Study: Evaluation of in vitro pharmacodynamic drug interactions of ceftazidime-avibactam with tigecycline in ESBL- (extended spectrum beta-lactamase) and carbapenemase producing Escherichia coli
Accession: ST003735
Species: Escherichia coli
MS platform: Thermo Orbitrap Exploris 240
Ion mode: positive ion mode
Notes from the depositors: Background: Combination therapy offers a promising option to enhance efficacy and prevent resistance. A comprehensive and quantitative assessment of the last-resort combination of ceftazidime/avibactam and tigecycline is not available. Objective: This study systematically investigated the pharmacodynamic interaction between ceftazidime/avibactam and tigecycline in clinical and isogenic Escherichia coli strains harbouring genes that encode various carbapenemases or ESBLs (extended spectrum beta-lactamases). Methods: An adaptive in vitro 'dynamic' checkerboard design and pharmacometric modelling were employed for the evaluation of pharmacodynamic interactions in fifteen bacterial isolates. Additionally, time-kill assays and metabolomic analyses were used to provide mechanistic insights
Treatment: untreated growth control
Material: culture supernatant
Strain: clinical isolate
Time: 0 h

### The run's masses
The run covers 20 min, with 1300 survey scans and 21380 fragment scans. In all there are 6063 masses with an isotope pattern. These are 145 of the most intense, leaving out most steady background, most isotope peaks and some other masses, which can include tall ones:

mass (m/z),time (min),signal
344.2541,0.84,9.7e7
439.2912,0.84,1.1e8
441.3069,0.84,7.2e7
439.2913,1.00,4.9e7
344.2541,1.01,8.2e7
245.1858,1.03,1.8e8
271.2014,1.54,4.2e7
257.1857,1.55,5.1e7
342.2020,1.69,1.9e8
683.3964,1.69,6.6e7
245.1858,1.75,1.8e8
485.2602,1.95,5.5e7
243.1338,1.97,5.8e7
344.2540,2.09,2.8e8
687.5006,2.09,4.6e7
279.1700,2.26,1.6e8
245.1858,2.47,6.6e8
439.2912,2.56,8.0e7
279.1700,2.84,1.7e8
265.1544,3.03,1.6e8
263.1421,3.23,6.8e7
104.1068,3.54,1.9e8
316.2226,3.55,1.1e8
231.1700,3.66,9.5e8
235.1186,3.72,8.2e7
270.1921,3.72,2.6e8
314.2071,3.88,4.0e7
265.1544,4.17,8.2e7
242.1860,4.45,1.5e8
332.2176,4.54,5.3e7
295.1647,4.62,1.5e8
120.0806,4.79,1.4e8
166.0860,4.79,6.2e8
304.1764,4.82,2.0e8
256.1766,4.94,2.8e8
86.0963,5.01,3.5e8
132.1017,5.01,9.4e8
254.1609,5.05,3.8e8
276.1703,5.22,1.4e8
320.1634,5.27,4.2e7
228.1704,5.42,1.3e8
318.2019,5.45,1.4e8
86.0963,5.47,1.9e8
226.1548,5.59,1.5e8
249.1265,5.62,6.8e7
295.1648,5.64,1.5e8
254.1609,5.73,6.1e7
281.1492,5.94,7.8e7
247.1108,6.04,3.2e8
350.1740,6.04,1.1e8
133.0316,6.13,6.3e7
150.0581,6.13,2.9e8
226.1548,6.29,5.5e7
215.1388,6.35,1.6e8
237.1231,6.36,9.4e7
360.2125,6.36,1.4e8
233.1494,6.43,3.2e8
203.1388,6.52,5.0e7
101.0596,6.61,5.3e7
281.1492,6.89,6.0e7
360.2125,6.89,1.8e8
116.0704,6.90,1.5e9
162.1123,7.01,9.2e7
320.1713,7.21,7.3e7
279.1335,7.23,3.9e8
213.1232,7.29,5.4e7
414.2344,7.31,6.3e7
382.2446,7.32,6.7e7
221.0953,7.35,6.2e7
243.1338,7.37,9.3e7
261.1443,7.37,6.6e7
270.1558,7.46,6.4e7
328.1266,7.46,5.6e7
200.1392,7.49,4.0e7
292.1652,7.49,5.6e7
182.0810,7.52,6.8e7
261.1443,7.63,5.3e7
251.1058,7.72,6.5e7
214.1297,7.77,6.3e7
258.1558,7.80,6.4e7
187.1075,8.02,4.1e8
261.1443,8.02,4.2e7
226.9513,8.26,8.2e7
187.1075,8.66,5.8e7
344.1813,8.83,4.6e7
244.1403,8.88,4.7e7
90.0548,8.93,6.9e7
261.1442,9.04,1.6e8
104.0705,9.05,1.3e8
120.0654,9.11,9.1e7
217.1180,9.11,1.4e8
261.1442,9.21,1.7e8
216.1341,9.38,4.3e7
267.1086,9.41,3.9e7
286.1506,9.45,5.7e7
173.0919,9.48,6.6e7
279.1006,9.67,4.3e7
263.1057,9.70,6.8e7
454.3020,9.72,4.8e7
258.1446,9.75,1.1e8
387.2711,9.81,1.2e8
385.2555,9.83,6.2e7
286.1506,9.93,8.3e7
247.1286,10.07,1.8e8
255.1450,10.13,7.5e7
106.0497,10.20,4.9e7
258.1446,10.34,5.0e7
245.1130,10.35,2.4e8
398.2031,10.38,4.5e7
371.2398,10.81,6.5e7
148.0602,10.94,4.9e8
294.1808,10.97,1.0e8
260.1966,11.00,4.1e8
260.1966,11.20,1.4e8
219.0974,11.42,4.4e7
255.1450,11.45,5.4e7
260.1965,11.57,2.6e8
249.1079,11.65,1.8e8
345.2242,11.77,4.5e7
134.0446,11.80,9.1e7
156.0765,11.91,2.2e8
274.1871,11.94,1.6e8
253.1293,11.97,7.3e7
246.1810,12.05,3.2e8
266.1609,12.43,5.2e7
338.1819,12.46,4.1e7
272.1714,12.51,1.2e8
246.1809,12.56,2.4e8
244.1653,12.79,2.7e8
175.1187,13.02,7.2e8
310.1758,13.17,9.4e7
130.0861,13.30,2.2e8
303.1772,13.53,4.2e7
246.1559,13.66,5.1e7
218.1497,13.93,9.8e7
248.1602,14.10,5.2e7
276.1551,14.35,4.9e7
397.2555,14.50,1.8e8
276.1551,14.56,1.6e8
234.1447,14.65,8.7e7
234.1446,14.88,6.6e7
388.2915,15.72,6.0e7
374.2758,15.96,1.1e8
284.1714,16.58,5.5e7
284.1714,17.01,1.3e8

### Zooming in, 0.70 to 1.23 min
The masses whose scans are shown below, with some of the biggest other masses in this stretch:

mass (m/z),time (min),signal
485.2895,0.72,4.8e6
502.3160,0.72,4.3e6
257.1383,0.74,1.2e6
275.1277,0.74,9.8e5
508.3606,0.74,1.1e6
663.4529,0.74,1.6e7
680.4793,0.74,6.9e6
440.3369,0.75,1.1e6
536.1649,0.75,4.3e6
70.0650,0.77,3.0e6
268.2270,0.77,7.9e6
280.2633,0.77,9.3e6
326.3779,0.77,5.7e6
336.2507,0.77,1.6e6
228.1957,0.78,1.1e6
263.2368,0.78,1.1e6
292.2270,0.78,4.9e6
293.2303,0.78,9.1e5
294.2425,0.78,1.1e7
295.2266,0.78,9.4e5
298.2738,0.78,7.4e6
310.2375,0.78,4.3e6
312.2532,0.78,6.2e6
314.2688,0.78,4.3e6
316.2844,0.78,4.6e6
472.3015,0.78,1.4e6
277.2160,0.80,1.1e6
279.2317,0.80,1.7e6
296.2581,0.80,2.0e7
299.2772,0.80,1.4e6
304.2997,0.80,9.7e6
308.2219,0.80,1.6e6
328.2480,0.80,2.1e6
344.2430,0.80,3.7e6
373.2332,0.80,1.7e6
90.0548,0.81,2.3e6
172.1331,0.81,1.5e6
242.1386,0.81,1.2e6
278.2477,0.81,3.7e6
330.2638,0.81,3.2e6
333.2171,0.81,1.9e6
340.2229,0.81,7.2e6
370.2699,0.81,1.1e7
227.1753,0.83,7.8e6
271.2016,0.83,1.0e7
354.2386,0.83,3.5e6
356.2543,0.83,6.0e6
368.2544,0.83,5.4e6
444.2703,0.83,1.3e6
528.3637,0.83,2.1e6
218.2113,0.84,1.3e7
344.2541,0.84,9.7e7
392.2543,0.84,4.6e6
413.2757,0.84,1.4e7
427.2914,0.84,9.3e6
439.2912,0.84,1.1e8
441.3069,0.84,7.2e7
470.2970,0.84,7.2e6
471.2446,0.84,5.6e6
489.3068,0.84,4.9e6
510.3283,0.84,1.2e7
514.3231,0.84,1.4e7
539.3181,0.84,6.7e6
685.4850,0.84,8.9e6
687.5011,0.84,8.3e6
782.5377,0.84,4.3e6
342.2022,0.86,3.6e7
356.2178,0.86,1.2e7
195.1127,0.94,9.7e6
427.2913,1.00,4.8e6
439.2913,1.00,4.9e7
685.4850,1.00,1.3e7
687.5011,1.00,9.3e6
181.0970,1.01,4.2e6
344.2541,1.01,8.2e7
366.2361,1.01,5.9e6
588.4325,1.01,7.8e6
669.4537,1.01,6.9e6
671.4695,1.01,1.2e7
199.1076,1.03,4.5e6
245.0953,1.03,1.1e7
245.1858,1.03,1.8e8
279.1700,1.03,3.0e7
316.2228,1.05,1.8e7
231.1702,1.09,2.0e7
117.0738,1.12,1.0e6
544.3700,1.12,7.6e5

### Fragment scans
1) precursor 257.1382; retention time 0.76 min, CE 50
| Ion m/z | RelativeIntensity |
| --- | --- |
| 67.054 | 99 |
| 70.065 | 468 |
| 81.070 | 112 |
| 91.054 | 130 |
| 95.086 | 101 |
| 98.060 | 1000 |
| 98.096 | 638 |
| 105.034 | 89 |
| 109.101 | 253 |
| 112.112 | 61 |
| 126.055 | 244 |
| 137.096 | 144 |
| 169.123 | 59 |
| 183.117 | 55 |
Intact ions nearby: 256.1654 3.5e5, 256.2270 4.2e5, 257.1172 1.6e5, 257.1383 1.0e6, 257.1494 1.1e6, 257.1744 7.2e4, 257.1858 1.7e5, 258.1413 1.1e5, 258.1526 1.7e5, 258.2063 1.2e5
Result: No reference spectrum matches. No formula scored well. Low-mass fragments fit 169.123 C10H17O2+, 137.096 C9H13O+, 112.112 C7H14N+, 109.101 C8H13+, 98.096 C6H12N+, 98.060 C5H8NO+, 95.086 C7H11+, 91.054 C7H7+, 81.070 C6H9+, 70.065 C4H8N+, 67.054 C5H7+. The spectrum may be mixed.

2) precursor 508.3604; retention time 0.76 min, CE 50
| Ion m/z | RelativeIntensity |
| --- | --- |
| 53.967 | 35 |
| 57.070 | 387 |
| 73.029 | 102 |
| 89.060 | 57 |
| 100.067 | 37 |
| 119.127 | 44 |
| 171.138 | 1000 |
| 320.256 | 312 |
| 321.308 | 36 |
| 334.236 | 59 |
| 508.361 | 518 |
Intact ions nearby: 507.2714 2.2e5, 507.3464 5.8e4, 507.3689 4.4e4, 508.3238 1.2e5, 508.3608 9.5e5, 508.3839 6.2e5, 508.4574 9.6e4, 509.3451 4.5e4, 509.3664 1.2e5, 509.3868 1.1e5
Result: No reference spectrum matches. No formula scored well. Low-mass fragments fit 171.138 C10H19O2+, 89.060 C4H9O2+, 73.029 C3H5O2+, 57.070 C4H9+.

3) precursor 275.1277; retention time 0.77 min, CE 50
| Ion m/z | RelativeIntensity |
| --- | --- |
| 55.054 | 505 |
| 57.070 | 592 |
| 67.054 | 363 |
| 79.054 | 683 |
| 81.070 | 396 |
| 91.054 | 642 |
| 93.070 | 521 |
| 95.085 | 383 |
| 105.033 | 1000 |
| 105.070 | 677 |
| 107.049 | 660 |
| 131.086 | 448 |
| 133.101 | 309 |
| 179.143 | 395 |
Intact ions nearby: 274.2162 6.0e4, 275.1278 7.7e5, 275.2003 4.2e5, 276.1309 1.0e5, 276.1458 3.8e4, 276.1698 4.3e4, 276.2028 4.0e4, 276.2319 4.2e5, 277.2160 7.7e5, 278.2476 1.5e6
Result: Level 4: C16H19O4+.
Assigned peaks:
  55.054 = C4H7+
  57.070 = C4H9+
  67.054 = C5H7+
  79.054 = C6H7+ loss of C10H12O4
  81.070 = C6H9+ loss of C10H10O4
  91.054 = C7H7+ loss of C9H12O4
  93.070 = C7H9+ loss of C9H10O4
  95.085 = C7H11+ loss of C9H8O4
  105.033 = C7H5O+ loss of C9H14O3
  105.070 = C8H9+ loss of C8H10O4
  107.049 = C7H7O+ loss of C9H12O3
  131.086 = C10H11+ loss of C6H8O4
  133.101 = C10H13+ loss of C6H6O4

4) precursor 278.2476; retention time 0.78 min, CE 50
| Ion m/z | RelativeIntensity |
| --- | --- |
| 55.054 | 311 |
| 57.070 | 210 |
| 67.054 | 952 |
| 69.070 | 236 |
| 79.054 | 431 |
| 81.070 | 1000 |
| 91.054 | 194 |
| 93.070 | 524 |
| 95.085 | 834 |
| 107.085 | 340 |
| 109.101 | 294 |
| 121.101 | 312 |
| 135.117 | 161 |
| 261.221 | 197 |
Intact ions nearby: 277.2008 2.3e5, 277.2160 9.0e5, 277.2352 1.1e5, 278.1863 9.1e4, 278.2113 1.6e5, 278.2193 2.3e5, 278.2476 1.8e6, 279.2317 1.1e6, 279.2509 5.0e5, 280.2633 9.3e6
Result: Composition C18H32NO+; not identified further.
Assigned peaks:
  55.054 = C4H7+
  57.070 = C4H9+
  67.054 = C5H7+
  69.070 = C5H9+
  79.054 = C6H7+ loss of C12H25NO
  81.070 = C6H9+ loss of C12H23NO
  91.054 = C7H7+ loss of C11H25NO
  93.070 = C7H9+ loss of C11H23NO
  95.085 = C7H11+ loss of C11H21NO
  107.085 = C8H11+ loss of C10H21NO
  109.101 = C8H13+ loss of C10H19NO
  121.101 = C9H13+ loss of C9H19NO
  135.117 = C10H15+ loss of C8H17NO
  261.221 = C18H29O+ loss of NH3

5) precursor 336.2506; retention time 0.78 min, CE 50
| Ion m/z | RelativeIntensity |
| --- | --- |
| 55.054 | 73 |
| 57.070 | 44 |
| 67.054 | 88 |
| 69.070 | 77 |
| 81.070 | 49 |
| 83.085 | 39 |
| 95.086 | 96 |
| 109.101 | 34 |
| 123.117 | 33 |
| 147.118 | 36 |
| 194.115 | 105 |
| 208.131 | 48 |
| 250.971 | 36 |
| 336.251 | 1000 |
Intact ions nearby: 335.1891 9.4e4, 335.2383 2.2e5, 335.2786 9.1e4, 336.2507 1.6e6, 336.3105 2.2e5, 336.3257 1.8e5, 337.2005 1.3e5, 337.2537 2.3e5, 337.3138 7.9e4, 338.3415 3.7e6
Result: Composition C18H35NNaO3+; not identified further. Another ion of the same compound would help confirm this.
Assigned peaks:
  55.054 = C4H7+
  57.070 = C4H9+
  67.054 = C5H7+
  69.070 = C5H9+
  81.070 = C6H9+
  83.085 = C6H11+
  95.086 = C7H11+
  109.101 = C8H13+
  123.117 = C9H15+
  194.115 = C9H17NNaO2+ loss of C9H18O
  208.131 = C10H19NNaO2+ loss of C8H16O
  336.251 = precursor

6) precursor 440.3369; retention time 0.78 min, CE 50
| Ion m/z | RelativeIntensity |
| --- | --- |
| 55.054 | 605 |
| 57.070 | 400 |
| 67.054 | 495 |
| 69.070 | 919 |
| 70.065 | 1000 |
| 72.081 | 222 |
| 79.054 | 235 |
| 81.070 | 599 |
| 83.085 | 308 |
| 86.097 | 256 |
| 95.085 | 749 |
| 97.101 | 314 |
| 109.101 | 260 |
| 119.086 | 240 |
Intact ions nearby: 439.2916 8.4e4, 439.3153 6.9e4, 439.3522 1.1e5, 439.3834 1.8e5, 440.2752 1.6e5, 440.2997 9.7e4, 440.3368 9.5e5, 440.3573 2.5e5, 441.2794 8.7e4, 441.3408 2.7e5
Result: C25H46NO5+; most likely C25H45NO5 as [M+H]+. No structure assigned.
Assigned peaks:
  55.054 = C4H7+
  57.070 = C4H9+
  67.054 = C5H7+
  69.070 = C5H9+
  70.065 = C4H8N+
  72.081 = C4H10N+
  79.054 = C6H7+
  81.070 = C6H9+
  83.085 = C6H11+
  86.097 = C5H12N+
  95.085 = C7H11+
  97.101 = C7H13+
  109.101 = C8H13+
  119.086 = C9H11+
Structure candidates for C25H45NO5 [M+H]+, most likely first:
  CCCCCCCCCCCC(CC1OC(=O)C1CCCCCC)OC(=O)CNC=O (18%)
  Panclicin C, CCCCCCCC(CC1OC(=O)C1CCCCCCCC(C)C)OC(=O)CNC=O (7%)
  Panclicin D, CCCCCCCCCCC1C(=O)OC1CC(CCCCCCC)OC(=O)CNC=O (3%)
  other (72%)

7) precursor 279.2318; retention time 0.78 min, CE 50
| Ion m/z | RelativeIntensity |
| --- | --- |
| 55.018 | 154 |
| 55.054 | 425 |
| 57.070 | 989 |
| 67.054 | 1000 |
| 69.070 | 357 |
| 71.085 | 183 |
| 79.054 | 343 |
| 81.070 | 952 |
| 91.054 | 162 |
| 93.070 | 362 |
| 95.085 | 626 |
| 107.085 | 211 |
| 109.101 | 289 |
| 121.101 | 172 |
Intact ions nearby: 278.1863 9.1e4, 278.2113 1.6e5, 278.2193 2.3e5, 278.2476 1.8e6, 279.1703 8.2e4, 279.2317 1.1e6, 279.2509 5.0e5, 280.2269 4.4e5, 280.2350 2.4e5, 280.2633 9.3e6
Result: The ion is best explained as C18H31O2+.
Assigned peaks:
  55.018 = C3H3O+
  55.054 = C4H7+
  57.070 = C4H9+
  67.054 = C5H7+
  69.070 = C5H9+
  71.085 = C5H11+
  79.054 = C6H7+
  81.070 = C6H9+ loss of C12H22O2
  91.054 = C7H7+ loss of C11H24O2
  93.070 = C7H9+ loss of C11H22O2
  95.085 = C7H11+ loss of C11H20O2
  107.085 = C8H11+ loss of C10H20O2
  109.101 = C8H13+ loss of C10H18O2
  121.101 = C9H13+ loss of C9H18O2

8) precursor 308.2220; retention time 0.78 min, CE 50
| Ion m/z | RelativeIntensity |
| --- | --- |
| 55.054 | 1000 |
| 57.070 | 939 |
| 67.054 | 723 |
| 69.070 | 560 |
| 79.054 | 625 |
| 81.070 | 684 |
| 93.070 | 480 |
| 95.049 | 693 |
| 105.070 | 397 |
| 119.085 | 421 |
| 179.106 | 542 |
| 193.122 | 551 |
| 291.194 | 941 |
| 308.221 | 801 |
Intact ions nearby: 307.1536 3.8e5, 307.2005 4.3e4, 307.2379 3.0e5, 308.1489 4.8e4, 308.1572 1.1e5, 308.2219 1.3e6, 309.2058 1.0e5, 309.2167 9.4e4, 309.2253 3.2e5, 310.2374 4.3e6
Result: Composition C18H30NO3+; not identified further.
Assigned peaks:
  55.054 = C4H7+
  57.070 = C4H9+
  67.054 = C5H7+
  69.070 = C5H9+
  79.054 = C6H7+
  81.070 = C6H9+
  93.070 = C7H9+
  95.049 = C6H7O+
  105.070 = C8H9+
  119.085 = C9H11+ loss of C9H19NO3
  179.106 = C11H15O2+ loss of C7H15NO
  193.122 = C12H17O2+ loss of C6H13NO
  308.221 = precursor

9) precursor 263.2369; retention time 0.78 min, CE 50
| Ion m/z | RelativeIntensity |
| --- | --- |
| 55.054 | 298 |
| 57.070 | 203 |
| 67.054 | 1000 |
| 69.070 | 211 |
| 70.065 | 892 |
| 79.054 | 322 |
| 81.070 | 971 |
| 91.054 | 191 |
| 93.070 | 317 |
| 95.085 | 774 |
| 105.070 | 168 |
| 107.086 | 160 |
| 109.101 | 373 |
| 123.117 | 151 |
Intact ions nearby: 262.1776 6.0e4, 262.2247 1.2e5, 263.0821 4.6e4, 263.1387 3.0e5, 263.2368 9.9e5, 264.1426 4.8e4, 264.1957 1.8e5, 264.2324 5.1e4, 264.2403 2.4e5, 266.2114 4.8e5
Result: The ion is best explained as C18H31O+.
Assigned peaks:
  55.054 = C4H7+
  57.070 = C4H9+
  67.054 = C5H7+ loss of C13H24O
  69.070 = C5H9+ loss of C13H22O
  79.054 = C6H7+ loss of C12H24O
  81.070 = C6H9+ loss of C12H22O
  91.054 = C7H7+ loss of C11H24O
  93.070 = C7H9+ loss of C11H22O
  95.085 = C7H11+ loss of C11H20O
  105.070 = C8H9+ loss of C10H22O
  107.086 = C8H11+ loss of C10H20O
  109.101 = C8H13+ loss of C10H18O
  123.117 = C9H15+ loss of C9H16O

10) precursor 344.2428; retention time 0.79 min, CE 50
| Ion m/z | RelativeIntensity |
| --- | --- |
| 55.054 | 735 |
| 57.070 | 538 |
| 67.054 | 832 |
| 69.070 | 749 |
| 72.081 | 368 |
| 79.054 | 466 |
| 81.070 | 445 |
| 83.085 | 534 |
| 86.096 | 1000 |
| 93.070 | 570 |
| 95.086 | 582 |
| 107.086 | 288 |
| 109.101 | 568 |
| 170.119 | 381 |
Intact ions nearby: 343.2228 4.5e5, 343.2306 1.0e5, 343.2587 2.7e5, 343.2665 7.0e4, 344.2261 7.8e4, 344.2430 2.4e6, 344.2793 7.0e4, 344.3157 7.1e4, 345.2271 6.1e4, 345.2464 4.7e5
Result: C18H34NO5+; most likely C18H33NO5 as [M+H]+. No structure assigned.
Assigned peaks:
  55.054 = C4H7+
  57.070 = C4H9+
  67.054 = C5H7+
  69.070 = C5H9+
  72.081 = C4H10N+
  79.054 = C6H7+
  81.070 = C6H9+
  83.085 = C6H11+
  86.096 = C5H12N+
  93.070 = C7H9+
  95.086 = C7H11+
  107.086 = C8H11+
  109.101 = C8H13+

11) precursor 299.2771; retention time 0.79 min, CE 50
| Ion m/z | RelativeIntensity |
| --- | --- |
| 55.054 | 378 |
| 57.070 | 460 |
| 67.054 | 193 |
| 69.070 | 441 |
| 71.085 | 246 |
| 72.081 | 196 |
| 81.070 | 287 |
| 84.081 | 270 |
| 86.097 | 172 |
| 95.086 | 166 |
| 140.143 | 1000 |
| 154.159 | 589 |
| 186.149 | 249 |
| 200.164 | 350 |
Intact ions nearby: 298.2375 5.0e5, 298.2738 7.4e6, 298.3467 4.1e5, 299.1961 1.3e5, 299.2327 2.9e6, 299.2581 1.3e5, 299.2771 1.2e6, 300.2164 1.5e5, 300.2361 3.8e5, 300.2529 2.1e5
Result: Composition C18H36NO2+; not identified further. The selected precursor is its M+1 isotope peak. The spectrum may be mixed.

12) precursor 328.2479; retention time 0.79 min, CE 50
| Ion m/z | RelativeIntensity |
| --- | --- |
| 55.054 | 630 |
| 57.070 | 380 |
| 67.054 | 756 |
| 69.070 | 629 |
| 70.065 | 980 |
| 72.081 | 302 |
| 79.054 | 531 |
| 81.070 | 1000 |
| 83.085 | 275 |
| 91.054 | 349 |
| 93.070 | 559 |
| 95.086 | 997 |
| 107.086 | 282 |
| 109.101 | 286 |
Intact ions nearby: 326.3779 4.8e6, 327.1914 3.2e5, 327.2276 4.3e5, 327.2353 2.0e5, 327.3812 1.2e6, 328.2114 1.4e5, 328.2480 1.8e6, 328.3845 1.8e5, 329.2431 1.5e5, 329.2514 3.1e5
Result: Composition C18H34NO4+; not identified further.
Assigned peaks:
  55.054 = C4H7+
  57.070 = C4H9+
  67.054 = C5H7+
  69.070 = C5H9+
  70.065 = C4H8N+
  72.081 = C4H10N+
  79.054 = C6H7+
  81.070 = C6H9+
  83.085 = C6H11+
  91.054 = C7H7+
  93.070 = C7H9+
  95.086 = C7H11+
  107.086 = C8H11+
  109.101 = C8H13+
Structure candidates for C18H33NO4 [M+H]+, most likely first:
  10-nitrooleic acid, CCCCCCCCC(=CCCCCCCCC(=O)O)[N+](=O)[O-] (28%)
  9-nitrooctadecenoic acid, CCCCCCCCC=C(CCCCCCCC(=O)O)[N+](=O)[O-] (7%)
  other (65%)

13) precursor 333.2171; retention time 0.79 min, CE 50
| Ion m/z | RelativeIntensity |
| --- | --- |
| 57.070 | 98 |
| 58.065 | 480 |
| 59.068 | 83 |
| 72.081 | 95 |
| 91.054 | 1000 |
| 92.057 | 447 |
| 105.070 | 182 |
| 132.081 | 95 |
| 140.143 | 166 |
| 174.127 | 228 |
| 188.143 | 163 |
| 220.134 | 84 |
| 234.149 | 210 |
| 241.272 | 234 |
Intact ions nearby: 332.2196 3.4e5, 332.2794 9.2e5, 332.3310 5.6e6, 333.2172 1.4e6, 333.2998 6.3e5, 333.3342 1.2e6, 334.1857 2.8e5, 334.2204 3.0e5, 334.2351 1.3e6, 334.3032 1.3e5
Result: Tentative composition C19H29N2O3+. The spectrum may be mixed.
Assigned peaks:
  57.070 = C4H9+
  58.065 = C3H8N+
  72.081 = C4H10N+
  91.054 = C7H7+
  105.070 = C8H9+
  132.081 = C9H10N+
  140.143 = C9H18N+ loss of C10H11NO3
  174.127 = C12H16N+ loss of C7H13NO3
  188.143 = C13H18N+ loss of C6H11NO3
  220.134 = C13H18NO2+ loss of C6H11NO
  234.149 = C14H20NO2+ loss of C5H9NO

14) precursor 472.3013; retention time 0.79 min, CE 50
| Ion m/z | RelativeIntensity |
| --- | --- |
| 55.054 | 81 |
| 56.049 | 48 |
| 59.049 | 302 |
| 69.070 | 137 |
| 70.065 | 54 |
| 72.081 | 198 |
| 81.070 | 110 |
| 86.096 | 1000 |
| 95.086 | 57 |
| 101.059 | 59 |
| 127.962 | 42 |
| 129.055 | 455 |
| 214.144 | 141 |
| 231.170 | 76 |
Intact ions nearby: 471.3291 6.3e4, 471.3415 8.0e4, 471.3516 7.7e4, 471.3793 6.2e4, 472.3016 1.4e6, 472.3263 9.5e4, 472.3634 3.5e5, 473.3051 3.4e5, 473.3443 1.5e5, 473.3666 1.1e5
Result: Composition C23H42N3O7+; not identified further. Another ion of the same compound would help confirm this.
Assigned peaks:
  55.054 = C4H7+
  56.049 = C3H6N+
  59.049 = C3H7O+
  69.070 = C5H9+
  70.065 = C4H8N+
  72.081 = C4H10N+
  81.070 = C6H9+
  86.096 = C5H12N+
  95.086 = C7H11+
  101.059 = C5H9O2+
  129.055 = C6H9O3+
  214.144 = C11H20NO3+
  231.170 = C11H23N2O3+

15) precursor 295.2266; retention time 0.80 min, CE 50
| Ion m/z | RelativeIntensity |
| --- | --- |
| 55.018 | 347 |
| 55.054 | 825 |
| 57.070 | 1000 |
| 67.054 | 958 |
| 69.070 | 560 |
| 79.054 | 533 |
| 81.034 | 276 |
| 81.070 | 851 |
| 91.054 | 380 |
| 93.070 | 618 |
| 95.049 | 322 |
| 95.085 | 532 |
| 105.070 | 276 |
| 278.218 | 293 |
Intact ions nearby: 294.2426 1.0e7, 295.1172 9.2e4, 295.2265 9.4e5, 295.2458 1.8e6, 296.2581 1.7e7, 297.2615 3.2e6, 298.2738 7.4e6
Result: Composition C18H31O3+; not identified further.
Assigned peaks:
  55.018 = C3H3O+
  55.054 = C4H7+
  57.070 = C4H9+
  67.054 = C5H7+
  69.070 = C5H9+
  79.054 = C6H7+
  81.034 = C5H5O+
  81.070 = C6H9+
  91.054 = C7H7+
  93.070 = C7H9+
  95.049 = C6H7O+
  95.085 = C7H11+
  105.070 = C8H9+ loss of C10H22O3

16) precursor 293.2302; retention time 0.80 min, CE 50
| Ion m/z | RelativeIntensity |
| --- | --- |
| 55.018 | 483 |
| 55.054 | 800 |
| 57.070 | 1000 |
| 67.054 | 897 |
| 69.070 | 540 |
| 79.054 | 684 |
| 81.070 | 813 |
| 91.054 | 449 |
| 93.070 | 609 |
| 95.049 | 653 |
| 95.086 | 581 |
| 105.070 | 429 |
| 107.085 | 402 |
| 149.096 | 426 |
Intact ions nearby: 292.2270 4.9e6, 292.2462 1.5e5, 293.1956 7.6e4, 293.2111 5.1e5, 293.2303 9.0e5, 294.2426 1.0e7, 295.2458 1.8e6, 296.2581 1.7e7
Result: Tentative composition C18H30NO2+. The selected precursor is its M+1 isotope peak.

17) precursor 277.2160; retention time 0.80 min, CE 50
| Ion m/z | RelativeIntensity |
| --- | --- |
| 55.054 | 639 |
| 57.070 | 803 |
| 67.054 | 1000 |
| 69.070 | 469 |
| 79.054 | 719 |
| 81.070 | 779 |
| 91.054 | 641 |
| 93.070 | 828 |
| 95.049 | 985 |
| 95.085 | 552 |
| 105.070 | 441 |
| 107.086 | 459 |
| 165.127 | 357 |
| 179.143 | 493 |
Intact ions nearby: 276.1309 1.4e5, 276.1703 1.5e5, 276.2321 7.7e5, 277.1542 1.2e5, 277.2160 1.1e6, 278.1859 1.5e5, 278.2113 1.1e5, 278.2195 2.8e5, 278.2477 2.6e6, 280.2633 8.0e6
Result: Precursor ion composition C18H29O2+; no structure assigned.
Assigned peaks:
  55.054 = C4H7+
  57.070 = C4H9+
  67.054 = C5H7+
  69.070 = C5H9+
  79.054 = C6H7+ loss of C12H22O2
  81.070 = C6H9+ loss of C12H20O2
  91.054 = C7H7+ loss of C11H22O2
  93.070 = C7H9+ loss of C11H20O2
  95.049 = C6H7O+ loss of C12H22O
  95.085 = C7H11+ loss of C11H18O2
  105.070 = C8H9+ loss of C10H20O2
  107.086 = C8H11+ loss of C10H18O2
  165.127 = C11H17O+ loss of C7H12O
  179.143 = C12H19O+ loss of C6H10O

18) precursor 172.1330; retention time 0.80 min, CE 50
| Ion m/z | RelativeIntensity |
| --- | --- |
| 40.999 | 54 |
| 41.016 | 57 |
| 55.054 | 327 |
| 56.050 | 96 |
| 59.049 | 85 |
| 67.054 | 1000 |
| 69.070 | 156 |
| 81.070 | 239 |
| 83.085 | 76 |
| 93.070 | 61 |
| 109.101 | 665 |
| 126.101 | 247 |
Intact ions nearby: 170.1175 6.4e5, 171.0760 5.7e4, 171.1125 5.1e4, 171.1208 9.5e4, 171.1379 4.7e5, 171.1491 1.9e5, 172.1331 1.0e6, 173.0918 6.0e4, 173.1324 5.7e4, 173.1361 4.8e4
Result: Composition C9H18NO2+; not identified further.
Assigned peaks:
  55.054 = C4H7+ loss of C5H11NO2
  56.050 = C3H6N+ loss of C6H12O2
  59.049 = C3H7O+ loss of C6H11NO
  67.054 = C5H7+ loss of C4H11NO2
  69.070 = C5H9+ loss of C4H9NO2
  81.070 = C6H9+ loss of C3H9NO2
  83.085 = C6H11+ loss of C3H7NO2
  93.070 = C7H9+
  109.101 = C8H13+ loss of CH5NO2

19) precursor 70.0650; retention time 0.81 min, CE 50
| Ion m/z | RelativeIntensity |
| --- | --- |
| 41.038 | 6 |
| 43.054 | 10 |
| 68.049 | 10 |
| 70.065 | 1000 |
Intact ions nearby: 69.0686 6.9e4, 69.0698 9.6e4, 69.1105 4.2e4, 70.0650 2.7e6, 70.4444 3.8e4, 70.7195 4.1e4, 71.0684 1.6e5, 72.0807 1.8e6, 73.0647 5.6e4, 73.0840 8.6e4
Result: Composition C4H8N+; not identified further. Possibly formed in the source.
Assigned peaks:
  41.038 = C3H5+ loss of CH3N
  43.054 = C3H7+ loss of HCN
  70.065 = precursor

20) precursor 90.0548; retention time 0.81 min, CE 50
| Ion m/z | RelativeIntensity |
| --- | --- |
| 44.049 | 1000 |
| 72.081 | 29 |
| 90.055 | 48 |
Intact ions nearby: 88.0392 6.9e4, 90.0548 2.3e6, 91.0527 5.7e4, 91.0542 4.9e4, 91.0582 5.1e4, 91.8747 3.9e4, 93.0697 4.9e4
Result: [M+H]+ of C3H7NO2; best candidate, uncertain: Alanine, CC(N)C(=O)O. Class: Carboxylic acids and derivatives.
Assigned peaks:
  44.049 = C2H6N+ loss of CH2O2
  90.055 = precursor
Structure candidates for C3H7NO2 [M+H]+, most likely first:
  Alanine, CC(N)C(=O)O (51%)
  Sarcosine, CNCC(=O)O (13%)
  other (36%)

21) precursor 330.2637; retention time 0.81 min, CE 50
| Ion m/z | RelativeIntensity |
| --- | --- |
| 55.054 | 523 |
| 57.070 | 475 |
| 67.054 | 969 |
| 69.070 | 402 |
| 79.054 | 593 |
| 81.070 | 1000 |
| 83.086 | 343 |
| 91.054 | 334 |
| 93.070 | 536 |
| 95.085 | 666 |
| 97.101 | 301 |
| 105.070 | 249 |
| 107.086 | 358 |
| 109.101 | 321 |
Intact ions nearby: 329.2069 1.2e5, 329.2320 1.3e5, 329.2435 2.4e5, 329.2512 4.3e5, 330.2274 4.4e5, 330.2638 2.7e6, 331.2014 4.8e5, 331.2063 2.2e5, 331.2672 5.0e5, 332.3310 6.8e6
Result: Tentatively CCCCCC1OC1CC1OC1CCCCCCCC(=O)O or a related isomer (C18H32O4, [M+NH4]+).
Assigned peaks:
  55.054 = C4H7+
  57.070 = C4H9+
  67.054 = C5H7+
  69.070 = C5H9+
  79.054 = C6H7+
  81.070 = C6H9+
  83.086 = C6H11+
  91.054 = C7H7+
  93.070 = C7H9+
  95.085 = C7H11+
  97.101 = C7H13+
  105.070 = C8H9+
  107.086 = C8H11+
  109.101 = C8H13+
Structure candidates for C18H32O4 [M+NH4]+, most likely first:
  CCCCCC1OC1CC1OC1CCCCCCCC(=O)O (41%)
  other (59%)

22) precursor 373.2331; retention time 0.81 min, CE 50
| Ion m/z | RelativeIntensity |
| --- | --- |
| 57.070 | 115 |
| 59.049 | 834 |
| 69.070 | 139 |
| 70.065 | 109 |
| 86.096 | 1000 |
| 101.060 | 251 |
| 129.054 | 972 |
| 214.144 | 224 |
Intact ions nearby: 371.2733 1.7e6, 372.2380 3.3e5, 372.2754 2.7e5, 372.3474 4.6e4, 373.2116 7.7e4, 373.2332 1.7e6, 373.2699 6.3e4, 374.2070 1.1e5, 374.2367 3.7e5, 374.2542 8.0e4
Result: C18H33N2O6+; most likely C18H32N2O6 as [M+H]+. No structure assigned.
Assigned peaks:
  57.070 = C4H9+
  59.049 = C3H7O+
  69.070 = C5H9+
  70.065 = C4H8N+
  86.096 = C5H12N+
  101.060 = C5H9O2+
  129.054 = C6H9O3+
  214.144 = C11H20NO3+ loss of C7H13NO3

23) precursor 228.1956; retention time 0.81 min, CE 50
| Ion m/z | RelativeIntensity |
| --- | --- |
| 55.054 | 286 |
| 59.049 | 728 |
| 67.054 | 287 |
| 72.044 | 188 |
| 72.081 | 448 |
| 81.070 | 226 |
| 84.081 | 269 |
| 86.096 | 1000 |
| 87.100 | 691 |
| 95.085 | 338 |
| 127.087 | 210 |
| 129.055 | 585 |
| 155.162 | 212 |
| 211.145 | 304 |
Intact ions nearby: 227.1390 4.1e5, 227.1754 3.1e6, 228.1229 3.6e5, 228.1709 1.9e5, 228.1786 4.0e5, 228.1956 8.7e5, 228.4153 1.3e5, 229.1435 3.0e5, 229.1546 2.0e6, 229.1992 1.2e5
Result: Tentative composition C13H26NO2+. The spectrum may be mixed.
Assigned peaks:
  55.054 = C4H7+ loss of C9H19NO2
  59.049 = C3H7O+ loss of C10H19NO
  67.054 = C5H7+ loss of C8H19NO2
  72.044 = C3H6NO+ loss of C10H20O
  72.081 = C4H10N+ loss of C9H16O2
  81.070 = C6H9+ loss of C7H17NO2
  84.081 = C5H10N+ loss of C8H16O2
  86.096 = C5H12N+ loss of C8H14O2
  95.085 = C7H11+ loss of C6H15NO2

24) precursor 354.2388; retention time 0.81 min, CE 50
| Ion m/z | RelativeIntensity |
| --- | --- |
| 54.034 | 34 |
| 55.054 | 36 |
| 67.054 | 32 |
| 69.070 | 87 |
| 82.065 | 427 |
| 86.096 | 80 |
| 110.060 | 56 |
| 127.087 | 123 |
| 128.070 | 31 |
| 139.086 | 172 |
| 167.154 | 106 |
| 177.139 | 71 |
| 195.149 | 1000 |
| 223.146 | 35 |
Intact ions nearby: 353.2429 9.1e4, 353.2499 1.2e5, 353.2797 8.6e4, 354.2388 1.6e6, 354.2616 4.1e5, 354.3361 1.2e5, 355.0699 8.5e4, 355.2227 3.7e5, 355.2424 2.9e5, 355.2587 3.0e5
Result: C18H32N3O4+; most likely C18H31N3O4 as [M+H]+. No structure assigned. Class: Carboxylic acids and derivatives.
Assigned peaks:
  69.070 = C5H9+
  82.065 = C5H8N+
  86.096 = C5H12N+
  110.060 = C6H8NO+
  127.087 = C6H11N2O+
  139.086 = C7H11N2O+
  167.154 = C10H19N2+ loss of C8H13NO4
  177.139 = C11H17N2+ loss of C7H15NO4
  195.149 = C11H19N2O+ loss of C7H13NO3

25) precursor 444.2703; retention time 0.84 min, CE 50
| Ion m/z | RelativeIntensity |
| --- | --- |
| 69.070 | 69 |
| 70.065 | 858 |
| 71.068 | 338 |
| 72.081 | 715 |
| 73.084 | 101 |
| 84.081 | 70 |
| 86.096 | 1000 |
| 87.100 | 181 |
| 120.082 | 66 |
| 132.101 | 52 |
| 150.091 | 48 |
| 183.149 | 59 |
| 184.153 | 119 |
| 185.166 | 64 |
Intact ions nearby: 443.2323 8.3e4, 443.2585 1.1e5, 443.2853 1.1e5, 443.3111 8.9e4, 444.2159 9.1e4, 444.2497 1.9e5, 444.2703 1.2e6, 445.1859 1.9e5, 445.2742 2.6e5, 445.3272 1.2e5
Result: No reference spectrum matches. Tentative formulas, best first: C21H38N3O7+ 0.48. Low-mass fragments fit 86.096 C5H12N+, 84.081 C5H10N+, 72.081 C4H10N+, 70.065 C4H8N+, 69.070 C5H9+.

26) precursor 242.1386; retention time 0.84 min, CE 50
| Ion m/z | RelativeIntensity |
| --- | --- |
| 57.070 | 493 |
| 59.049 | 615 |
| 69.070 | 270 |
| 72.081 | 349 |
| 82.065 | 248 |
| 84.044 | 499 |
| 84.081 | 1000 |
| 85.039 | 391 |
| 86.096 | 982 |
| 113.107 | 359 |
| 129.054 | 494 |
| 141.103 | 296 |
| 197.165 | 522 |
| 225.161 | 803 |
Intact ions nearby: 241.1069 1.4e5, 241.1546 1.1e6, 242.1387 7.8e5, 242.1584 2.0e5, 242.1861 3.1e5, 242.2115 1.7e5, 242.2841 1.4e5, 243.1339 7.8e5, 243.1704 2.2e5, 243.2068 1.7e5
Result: Tentative composition C12H20NO4+. Another ion of the same compound would help confirm this. The spectrum may be mixed.
Assigned peaks:
  57.070 = C4H9+ loss of C8H11NO4
  59.049 = C3H7O+ loss of C9H13NO3
  69.070 = C5H9+ loss of C7H11NO4
  72.081 = C4H10N+ loss of C8H10O4
  82.065 = C5H8N+ loss of C7H12O4
  84.044 = C4H6NO+ loss of C8H14O3
  84.081 = C5H10N+ loss of C7H10O4
  86.096 = C5H12N+ loss of C7H8O4
  129.054 = C6H9O3+ loss of C6H11NO

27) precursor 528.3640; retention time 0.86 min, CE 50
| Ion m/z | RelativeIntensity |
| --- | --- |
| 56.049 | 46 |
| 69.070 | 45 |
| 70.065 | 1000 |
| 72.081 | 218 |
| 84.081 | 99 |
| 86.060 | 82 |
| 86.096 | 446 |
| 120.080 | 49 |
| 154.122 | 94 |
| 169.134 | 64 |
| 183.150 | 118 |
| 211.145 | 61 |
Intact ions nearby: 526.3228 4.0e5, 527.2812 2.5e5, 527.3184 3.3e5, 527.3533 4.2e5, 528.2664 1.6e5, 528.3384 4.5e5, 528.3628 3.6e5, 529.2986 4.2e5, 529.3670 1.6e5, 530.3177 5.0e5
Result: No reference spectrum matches. Tentative formulas, best first: C27H50N3O7+ 0.35. Low-mass fragments fit 169.134 C9H17N2O+, 86.096 C5H12N+, 86.060 C4H8NO+, 84.081 C5H10N+, 72.081 C4H10N+, 70.065 C4H8N+. The spectrum may be mixed.

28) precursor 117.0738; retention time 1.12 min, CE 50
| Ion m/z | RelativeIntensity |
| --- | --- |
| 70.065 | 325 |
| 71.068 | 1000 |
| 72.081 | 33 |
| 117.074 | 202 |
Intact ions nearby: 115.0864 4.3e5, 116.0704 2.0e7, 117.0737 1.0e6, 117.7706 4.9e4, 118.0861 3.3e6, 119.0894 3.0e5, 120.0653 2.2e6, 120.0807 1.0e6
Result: Composition C5H10NO2+; not identified further. The selected precursor is its M+1 isotope peak.

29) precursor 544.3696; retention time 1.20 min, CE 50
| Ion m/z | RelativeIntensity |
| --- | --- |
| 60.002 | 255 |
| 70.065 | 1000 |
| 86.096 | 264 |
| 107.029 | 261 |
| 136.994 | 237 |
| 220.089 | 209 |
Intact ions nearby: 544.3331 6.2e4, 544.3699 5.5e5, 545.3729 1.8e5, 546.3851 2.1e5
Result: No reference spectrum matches. No formula scored well. Low-mass fragments fit 86.096 C5H12N+, 70.065 C4H8N+.

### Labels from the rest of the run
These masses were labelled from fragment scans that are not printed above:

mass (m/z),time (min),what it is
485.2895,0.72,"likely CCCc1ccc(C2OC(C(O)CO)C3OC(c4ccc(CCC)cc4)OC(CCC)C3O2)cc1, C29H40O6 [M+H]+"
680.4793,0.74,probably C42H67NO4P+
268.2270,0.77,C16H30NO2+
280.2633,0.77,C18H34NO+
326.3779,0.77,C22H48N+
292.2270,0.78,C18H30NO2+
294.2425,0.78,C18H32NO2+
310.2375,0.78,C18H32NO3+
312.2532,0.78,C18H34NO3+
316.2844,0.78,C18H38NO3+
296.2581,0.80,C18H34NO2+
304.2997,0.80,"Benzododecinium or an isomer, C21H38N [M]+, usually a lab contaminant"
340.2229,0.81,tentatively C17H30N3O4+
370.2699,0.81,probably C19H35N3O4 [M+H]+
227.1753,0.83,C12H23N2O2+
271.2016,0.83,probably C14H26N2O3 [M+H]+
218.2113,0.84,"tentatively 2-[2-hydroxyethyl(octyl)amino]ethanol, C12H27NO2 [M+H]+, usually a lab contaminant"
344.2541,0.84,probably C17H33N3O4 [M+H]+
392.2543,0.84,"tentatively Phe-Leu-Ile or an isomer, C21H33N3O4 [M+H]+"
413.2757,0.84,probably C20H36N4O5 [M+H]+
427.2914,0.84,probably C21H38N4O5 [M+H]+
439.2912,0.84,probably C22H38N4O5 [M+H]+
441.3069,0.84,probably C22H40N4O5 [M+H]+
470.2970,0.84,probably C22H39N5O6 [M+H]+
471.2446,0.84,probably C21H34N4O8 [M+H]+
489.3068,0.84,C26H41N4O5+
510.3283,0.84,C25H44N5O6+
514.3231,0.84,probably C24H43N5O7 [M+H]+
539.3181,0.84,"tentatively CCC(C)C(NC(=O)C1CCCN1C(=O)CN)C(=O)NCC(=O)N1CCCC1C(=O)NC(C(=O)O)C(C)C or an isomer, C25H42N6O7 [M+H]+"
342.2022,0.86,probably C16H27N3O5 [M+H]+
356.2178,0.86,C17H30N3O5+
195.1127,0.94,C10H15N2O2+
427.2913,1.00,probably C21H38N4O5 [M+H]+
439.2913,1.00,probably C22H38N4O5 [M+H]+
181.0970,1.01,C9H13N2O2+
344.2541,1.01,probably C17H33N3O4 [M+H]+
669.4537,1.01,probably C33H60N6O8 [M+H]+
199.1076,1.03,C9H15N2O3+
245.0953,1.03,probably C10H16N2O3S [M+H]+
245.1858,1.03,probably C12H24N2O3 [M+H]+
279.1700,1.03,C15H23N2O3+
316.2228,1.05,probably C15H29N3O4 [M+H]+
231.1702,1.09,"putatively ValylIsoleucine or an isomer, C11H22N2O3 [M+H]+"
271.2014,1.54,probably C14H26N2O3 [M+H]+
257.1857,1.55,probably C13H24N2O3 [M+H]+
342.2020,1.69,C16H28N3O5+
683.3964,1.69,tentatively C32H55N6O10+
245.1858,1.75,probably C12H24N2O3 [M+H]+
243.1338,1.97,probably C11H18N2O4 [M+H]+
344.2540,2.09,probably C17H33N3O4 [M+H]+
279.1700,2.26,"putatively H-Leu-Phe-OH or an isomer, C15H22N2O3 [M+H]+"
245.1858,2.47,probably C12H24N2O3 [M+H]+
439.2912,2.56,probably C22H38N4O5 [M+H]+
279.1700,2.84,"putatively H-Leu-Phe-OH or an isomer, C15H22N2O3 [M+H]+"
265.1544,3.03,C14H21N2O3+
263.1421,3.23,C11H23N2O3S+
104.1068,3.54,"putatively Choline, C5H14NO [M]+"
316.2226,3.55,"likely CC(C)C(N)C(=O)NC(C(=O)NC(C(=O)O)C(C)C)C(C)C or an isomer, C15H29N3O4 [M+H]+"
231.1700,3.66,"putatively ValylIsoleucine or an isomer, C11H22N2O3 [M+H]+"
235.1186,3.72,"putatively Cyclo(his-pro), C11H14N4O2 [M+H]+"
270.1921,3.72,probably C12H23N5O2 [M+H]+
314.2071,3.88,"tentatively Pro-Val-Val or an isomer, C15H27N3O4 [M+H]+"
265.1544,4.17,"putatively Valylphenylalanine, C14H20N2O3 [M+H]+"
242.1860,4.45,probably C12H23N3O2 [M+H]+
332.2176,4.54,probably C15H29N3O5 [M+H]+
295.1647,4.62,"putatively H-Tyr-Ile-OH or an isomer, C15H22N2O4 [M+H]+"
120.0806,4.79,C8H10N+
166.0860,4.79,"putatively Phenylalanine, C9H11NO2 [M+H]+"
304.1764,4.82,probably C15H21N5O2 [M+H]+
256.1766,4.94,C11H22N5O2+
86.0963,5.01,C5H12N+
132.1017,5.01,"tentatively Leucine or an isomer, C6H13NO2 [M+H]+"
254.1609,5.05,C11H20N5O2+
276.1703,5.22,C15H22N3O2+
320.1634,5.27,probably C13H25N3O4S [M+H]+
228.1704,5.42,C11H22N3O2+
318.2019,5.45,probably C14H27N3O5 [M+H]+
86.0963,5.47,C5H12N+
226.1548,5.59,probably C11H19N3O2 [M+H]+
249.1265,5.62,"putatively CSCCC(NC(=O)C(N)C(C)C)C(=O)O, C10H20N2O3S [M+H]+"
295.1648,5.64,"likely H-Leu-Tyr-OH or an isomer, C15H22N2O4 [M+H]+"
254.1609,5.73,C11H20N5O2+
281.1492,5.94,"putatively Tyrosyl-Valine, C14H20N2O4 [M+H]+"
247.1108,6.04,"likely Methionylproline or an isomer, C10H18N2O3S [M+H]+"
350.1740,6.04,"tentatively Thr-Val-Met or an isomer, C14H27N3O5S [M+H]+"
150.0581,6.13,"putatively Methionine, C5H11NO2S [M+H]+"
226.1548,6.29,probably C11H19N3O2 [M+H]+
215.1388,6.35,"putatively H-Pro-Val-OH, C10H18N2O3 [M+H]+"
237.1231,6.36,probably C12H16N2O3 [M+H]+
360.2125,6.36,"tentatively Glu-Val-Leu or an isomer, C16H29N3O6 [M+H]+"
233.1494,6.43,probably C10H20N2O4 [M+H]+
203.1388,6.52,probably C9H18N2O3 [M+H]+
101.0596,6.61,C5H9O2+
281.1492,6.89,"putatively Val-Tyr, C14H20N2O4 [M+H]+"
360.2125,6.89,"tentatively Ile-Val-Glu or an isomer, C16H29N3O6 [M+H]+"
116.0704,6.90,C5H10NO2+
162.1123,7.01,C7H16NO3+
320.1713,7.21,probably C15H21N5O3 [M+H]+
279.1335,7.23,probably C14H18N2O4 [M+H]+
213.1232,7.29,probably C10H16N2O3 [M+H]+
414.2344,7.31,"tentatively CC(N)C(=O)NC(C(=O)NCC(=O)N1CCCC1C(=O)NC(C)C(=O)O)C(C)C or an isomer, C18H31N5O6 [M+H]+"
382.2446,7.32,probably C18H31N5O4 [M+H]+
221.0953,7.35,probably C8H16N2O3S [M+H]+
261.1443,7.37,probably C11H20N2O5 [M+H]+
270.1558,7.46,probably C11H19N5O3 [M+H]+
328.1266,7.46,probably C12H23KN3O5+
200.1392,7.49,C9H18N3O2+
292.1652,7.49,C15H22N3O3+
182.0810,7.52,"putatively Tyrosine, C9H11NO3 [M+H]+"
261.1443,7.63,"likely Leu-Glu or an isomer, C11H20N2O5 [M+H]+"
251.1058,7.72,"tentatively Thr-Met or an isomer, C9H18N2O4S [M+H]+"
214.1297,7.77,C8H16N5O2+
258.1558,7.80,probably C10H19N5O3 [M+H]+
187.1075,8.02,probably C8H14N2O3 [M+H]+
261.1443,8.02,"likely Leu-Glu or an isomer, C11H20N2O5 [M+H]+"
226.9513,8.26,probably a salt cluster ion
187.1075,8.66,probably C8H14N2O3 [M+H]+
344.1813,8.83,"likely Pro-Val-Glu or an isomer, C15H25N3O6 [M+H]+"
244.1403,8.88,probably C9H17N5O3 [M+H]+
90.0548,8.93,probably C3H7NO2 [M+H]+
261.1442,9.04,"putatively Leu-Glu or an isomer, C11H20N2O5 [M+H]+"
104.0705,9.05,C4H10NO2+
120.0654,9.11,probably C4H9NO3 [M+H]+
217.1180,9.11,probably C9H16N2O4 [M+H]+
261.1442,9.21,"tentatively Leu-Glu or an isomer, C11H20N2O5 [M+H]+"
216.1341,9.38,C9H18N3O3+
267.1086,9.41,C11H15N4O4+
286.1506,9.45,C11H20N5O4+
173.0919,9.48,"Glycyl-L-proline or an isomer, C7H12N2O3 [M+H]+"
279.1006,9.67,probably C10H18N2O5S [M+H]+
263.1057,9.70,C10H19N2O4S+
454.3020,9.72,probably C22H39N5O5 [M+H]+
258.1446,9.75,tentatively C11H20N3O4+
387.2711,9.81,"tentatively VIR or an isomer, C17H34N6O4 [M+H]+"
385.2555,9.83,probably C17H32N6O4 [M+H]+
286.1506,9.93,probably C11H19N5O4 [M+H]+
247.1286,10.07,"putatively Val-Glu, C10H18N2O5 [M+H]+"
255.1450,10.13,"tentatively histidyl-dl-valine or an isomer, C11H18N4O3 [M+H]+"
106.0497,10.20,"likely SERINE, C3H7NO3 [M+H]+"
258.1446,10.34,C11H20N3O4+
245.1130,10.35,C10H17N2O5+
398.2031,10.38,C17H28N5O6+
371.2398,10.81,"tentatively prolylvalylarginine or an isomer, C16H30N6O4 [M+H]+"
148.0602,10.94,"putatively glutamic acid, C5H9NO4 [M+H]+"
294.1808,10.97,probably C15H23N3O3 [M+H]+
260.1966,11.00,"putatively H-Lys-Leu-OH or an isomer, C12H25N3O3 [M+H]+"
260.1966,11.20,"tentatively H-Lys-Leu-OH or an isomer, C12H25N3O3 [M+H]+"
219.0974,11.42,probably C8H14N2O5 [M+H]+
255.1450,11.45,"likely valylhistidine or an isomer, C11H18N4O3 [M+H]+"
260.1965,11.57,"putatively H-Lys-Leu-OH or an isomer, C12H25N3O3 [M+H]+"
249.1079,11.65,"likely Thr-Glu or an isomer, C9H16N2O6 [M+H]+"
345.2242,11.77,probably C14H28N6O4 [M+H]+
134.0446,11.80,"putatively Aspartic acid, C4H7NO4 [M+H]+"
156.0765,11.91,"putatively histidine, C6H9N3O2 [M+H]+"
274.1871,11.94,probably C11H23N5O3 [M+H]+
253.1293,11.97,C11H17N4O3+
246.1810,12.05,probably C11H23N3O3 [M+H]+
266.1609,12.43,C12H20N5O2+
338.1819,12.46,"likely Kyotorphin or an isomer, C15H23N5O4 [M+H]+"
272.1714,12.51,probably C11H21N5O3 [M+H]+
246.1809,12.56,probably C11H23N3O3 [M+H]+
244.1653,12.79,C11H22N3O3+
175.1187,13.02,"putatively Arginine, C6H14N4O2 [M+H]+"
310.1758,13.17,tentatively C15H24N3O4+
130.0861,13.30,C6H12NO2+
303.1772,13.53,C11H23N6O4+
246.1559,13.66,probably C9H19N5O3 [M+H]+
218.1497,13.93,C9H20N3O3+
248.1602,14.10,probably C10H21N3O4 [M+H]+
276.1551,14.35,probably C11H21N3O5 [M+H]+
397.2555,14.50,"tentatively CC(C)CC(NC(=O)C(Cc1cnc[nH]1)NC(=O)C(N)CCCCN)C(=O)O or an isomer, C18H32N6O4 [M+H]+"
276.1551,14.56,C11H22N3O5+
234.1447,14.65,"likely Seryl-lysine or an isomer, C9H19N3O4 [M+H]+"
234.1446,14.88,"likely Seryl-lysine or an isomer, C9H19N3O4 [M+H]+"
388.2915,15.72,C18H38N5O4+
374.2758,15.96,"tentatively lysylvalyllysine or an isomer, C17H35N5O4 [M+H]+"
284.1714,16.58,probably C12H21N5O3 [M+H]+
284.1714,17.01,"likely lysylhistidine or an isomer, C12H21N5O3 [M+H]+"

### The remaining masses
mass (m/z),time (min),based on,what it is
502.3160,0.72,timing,probably [M+NH4]+ of the molecule that gives 485.2895 (C29H40O6)
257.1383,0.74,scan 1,unknown
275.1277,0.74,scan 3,C16H19O4+
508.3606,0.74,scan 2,unknown
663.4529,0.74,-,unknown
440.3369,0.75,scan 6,probably C25H45NO5 [M+H]+
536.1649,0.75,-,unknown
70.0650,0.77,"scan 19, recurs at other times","C4H8N+ (perhaps background, or a peak's tail)"
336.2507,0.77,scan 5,probably C18H35NNaO3+
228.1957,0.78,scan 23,tentatively C13H26NO2+ (the spectrum may be mixed)
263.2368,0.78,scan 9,C18H31O+
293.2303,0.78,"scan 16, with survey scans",probably an isotope peak of 292.2270
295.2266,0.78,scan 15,C18H31O3+
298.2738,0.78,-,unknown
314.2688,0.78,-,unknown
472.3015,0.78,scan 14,probably C23H42N3O7+
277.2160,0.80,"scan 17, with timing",probably [M+H-2H2O]+ of the molecule that gives 330.2638 (tentatively CCCCCC1OC1CC1OC1CCCCCCCC(=O)O or an isomer)
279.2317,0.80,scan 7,C18H31O2+
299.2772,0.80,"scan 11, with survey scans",probably an isotope peak of 298.2738
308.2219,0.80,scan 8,C18H30NO3+
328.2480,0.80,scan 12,C18H34NO4+
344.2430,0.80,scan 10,probably C18H33NO5 [M+H]+
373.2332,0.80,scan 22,probably C18H32N2O6 [M+H]+
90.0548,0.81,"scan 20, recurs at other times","tentatively Alanine, C3H7NO2 [M+H]+ (perhaps background, or a peak's tail)"
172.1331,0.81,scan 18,C9H18NO2+
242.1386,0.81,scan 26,tentatively C12H20NO4+ (the spectrum may be mixed)
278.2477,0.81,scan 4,C18H32NO+
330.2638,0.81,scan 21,"tentatively CCCCCC1OC1CC1OC1CCCCCCCC(=O)O or an isomer, C18H32O4 [M+NH4]+"
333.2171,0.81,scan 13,tentatively C19H29N2O3+ (the spectrum may be mixed)
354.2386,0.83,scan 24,probably C18H31N3O4 [M+H]+
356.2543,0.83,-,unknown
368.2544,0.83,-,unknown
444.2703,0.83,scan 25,unknown
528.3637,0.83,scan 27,unknown
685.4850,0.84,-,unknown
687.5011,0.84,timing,probably [2M+H]+ of the molecule that gives 344.2541 (C17H33N3O4)
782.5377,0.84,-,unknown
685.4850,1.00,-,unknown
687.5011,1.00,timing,probably [2M+H]+ of the molecule that gives 344.2541 (C17H33N3O4)
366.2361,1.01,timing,probably [M+Na]+ of the molecule that gives 344.2541 (C17H33N3O4)
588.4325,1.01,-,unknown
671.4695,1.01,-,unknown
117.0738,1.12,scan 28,perhaps an isotope peak of C5H10NO2+
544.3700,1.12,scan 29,unknown
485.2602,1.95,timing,probably [2M+H]+ of the molecule that gives 243.1338 (C11H18N2O4)
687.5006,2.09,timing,probably [2M+H]+ of the molecule that gives 344.2540 (C17H33N3O4)
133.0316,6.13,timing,probably [M+H-NH3]+ of the molecule that gives 150.0581 (putatively Methionine)
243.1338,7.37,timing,probably [M+H-H2O]+ of the molecule that gives 261.1443 (C11H20N2O5)

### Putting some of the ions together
- At 0.72 min, 2 masses probably come from one molecule, likely CCCc1ccc(C2OC(C(O)CO)C3OC(c4ccc(CCC)cc4)OC(CCC)C3O2)cc1 (C29H40O6): 485.2895 [M+H]+ and 502.3160 [M+NH4]+.
- At 0.81 min, 2 masses probably come from one molecule, tentatively CCCCCC1OC1CC1OC1CCCCCCCC(=O)O or an isomer (C18H32O4): 330.2638 [M+NH4]+ and 277.2160 [M+H-2H2O]+.
- At 0.84 min, 2 masses probably come from one molecule, C17H33N3O4: 344.2541 [M+H]+ and 687.5011 [2M+H]+.
- At 1.01 min, 3 masses probably come from one molecule, C17H33N3O4: 344.2541 [M+H]+, 366.2361 [M+Na]+ and 687.5011 [2M+H]+.
- At 1.97 min, 2 masses probably come from one molecule, C11H18N2O4: 243.1338 [M+H]+ and 485.2602 [2M+H]+.
- At 2.09 min, 2 masses probably come from one molecule, C17H33N3O4: 344.2540 [M+H]+ and 687.5006 [2M+H]+.
- At 6.13 min, 2 masses probably come from one molecule, putatively Methionine (C5H11NO2S): 150.0581 [M+H]+ and 133.0316 [M+H-NH3]+.
- At 7.37 min, 2 masses probably come from one molecule, C11H20N2O5: 261.1443 [M+H]+ and 243.1338 [M+H-H2O]+.